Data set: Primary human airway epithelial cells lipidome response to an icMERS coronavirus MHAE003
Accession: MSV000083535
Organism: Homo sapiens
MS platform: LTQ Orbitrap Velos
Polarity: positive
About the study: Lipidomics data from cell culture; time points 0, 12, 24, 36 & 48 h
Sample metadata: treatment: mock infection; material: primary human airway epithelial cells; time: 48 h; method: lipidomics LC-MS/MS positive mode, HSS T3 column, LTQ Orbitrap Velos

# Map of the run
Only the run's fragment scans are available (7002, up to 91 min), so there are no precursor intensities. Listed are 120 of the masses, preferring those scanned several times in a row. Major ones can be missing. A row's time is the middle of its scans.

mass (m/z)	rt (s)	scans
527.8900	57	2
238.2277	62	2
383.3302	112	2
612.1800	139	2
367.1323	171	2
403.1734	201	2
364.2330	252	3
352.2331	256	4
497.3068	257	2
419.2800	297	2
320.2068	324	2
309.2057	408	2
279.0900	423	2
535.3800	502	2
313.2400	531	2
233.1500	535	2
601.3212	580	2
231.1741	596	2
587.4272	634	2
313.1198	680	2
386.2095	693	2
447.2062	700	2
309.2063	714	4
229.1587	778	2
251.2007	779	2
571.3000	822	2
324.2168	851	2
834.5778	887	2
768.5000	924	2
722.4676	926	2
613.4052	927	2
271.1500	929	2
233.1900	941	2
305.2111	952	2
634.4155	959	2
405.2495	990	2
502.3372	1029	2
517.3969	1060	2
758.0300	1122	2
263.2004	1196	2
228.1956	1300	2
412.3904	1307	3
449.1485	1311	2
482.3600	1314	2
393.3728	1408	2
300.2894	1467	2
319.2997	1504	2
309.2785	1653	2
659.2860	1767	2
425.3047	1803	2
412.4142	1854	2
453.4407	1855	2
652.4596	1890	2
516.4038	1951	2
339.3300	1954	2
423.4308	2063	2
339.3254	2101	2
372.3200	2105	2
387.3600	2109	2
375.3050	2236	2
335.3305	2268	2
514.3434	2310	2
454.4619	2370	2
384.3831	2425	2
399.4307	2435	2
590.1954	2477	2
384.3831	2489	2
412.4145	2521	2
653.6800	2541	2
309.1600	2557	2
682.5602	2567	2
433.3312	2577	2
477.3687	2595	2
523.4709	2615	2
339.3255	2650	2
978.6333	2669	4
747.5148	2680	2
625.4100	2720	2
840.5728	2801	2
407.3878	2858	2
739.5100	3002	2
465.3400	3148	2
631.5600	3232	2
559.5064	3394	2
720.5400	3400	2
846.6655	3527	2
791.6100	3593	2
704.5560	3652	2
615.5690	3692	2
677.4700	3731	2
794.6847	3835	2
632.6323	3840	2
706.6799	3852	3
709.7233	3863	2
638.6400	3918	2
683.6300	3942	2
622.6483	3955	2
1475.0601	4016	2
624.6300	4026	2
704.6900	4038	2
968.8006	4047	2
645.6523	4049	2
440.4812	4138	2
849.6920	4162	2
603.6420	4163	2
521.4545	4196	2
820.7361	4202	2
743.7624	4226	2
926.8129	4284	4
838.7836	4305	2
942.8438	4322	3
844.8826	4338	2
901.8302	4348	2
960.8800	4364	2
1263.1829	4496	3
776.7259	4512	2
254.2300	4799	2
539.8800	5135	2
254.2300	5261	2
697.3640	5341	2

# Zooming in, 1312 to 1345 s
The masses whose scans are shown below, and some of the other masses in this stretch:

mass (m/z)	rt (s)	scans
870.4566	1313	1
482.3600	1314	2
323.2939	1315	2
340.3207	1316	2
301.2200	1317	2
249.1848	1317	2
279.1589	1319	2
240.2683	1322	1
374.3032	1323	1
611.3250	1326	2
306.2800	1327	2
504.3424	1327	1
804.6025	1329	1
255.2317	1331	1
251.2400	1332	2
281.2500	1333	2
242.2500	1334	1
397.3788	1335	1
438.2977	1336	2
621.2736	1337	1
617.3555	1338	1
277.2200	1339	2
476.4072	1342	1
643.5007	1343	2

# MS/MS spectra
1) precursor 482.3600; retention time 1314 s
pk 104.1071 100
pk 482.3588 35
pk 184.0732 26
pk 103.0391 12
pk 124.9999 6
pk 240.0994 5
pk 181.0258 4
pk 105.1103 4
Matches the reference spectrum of LPC O-16:0: C24H52NO6P, ion [M+H]+. The spectrum does not separate it from PC O-16:0. Belongs to ether lysophosphatidylcholine.

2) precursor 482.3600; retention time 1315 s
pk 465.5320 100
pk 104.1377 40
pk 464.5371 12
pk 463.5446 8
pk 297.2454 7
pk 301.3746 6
Ion formula C24H53NO6P+; adduct and structure open. A better scan would help confirm this.

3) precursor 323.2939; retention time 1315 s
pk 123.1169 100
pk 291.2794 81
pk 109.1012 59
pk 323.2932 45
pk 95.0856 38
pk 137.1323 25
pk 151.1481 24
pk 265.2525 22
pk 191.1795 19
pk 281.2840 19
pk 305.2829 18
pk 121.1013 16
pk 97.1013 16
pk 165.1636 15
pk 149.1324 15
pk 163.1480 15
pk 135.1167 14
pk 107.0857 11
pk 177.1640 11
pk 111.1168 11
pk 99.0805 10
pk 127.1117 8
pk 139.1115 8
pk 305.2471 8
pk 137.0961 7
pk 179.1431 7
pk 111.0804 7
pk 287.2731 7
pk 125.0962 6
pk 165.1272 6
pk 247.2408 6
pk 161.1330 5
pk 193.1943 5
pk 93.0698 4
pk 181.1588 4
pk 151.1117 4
Ion formula C21H39O2+; adduct and structure open. (p = 1.00)

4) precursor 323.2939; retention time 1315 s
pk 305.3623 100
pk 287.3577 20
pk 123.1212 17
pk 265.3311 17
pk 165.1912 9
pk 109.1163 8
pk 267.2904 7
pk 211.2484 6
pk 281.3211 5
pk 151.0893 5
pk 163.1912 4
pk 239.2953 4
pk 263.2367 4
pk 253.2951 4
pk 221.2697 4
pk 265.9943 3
Ion formula C21H39O2+; adduct and structure open. A better scan would help confirm this. Much of the strong signal is not assigned to this ion.

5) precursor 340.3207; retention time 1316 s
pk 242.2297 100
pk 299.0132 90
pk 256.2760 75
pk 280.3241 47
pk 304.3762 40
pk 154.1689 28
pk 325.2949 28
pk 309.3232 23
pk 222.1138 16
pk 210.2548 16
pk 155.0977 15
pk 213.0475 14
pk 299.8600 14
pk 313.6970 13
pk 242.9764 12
Ion formula C21H42NO2+; adduct and structure open. A better scan would help confirm this. Much of the strong signal is not assigned to this ion.

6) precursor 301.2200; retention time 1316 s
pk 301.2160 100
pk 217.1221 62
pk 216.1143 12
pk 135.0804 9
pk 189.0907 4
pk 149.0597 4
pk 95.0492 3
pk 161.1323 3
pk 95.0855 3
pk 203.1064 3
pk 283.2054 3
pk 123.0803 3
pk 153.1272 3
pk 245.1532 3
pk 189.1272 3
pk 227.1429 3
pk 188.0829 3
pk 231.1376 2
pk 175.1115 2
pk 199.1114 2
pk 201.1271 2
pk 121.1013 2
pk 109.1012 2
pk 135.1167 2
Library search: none. Formula: undetermined. By mass alone: 95.0855 C7H11+.

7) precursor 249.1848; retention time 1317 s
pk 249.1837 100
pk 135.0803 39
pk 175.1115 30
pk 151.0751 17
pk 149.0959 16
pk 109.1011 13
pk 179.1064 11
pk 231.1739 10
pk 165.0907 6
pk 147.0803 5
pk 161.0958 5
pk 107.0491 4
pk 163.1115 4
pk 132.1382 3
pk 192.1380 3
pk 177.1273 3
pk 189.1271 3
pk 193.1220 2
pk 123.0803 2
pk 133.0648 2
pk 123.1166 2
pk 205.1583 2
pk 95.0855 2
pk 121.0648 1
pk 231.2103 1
C16H25O2+; most likely C16H24O2 as [M+H]+. No structure assigned. (p = 0.97)

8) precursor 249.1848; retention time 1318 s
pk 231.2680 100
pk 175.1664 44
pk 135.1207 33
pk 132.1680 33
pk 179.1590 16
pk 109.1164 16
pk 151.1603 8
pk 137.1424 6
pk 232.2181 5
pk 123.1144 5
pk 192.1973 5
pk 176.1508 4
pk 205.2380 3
Ion formula C16H25O2+; adduct and structure open. A better scan would help confirm this. Much of the strong signal is not assigned to this ion.

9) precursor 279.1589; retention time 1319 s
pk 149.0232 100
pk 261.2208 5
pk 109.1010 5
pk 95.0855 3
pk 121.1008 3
[M+H]+ of C16H22O4. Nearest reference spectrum Dibutyl phthalate, C(C)CCOC(=O)c1ccccc1C(=O)OCCCC; the fit is partial, so an isomer is as likely.

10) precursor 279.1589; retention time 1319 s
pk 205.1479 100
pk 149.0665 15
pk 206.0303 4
Ion formula C16H23O4+; adduct and structure open. A better scan would help confirm this. Much of the strong signal is not assigned to this ion.

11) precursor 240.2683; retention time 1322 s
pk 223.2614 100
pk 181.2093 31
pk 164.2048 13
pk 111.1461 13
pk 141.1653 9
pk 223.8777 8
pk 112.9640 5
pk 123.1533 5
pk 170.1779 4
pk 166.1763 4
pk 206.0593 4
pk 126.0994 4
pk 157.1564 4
Ion formula probably C16H34N+. A better scan would help confirm this. Much of the strong signal is not assigned to this ion.

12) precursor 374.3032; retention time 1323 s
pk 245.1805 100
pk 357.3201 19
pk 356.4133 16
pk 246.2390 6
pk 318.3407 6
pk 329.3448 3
Ion formula probably C22H41NNaO2+. Another ion of the same compound would help confirm this.

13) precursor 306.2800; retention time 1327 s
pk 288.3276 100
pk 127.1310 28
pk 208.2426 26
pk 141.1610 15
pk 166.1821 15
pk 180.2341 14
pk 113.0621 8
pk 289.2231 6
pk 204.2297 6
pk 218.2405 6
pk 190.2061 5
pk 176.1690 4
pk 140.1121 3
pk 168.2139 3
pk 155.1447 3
Ion formula C20H36NO+; adduct and structure open. A better scan would help confirm this. Much of the strong signal is not assigned to this ion.

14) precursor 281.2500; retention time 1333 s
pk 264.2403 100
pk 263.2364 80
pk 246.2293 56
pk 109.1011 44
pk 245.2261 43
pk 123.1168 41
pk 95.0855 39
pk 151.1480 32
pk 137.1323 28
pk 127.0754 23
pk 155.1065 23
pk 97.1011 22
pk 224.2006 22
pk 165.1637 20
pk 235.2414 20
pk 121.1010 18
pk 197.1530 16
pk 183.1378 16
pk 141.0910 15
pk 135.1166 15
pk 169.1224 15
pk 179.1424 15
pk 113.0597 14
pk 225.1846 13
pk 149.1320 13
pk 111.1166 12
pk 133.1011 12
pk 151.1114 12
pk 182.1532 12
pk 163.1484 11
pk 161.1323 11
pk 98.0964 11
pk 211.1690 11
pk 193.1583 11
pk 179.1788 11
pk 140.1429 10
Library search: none. Formula: undetermined.

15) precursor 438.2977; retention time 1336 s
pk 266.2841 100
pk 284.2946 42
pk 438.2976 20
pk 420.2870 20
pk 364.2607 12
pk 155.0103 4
C21H44NO6P, seen as [M+H]+: LPE O-16:1. The chain is known only by its carbons and double bonds. (ether lysophosphatidylethanolamine)

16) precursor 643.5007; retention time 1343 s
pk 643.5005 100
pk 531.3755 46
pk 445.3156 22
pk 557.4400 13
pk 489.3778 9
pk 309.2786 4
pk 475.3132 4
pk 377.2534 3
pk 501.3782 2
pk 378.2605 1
Reads as inorganic or metal-containing ion. A better scan would help confirm this. (p = 0.78)

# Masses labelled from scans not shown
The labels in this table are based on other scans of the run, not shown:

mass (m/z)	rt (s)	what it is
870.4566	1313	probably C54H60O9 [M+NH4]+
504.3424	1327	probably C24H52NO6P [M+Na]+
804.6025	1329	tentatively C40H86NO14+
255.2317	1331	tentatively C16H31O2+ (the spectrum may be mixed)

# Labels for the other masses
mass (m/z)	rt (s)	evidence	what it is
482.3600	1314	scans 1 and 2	putatively LPC O-16:0 or an isomer, C24H52NO6P [M+H]+
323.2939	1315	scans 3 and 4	C21H39O2+
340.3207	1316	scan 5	probably C21H42NO2+ (the spectrum may be mixed)
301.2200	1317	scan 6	unknown
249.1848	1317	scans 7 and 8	probably C16H24O2 [M+H]+
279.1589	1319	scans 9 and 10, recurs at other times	tentatively Dibutyl phthalate or an isomer, C16H22O4 [M+H]+, usually a lab contaminant (perhaps background, or a peak's tail)
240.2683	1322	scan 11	tentatively C16H34N+ (the spectrum may be mixed)
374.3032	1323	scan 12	tentatively C22H41NNaO2+
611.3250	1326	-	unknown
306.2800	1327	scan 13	probably C20H36NO+ (the spectrum may be mixed)
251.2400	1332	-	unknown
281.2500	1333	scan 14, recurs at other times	unknown (perhaps background, or a peak's tail)
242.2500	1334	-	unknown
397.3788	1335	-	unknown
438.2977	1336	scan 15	putatively LPE O-16:1, C21H44NO6P [M+H]+
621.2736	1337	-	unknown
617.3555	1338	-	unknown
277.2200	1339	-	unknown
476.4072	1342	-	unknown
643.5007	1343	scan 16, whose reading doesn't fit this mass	unknown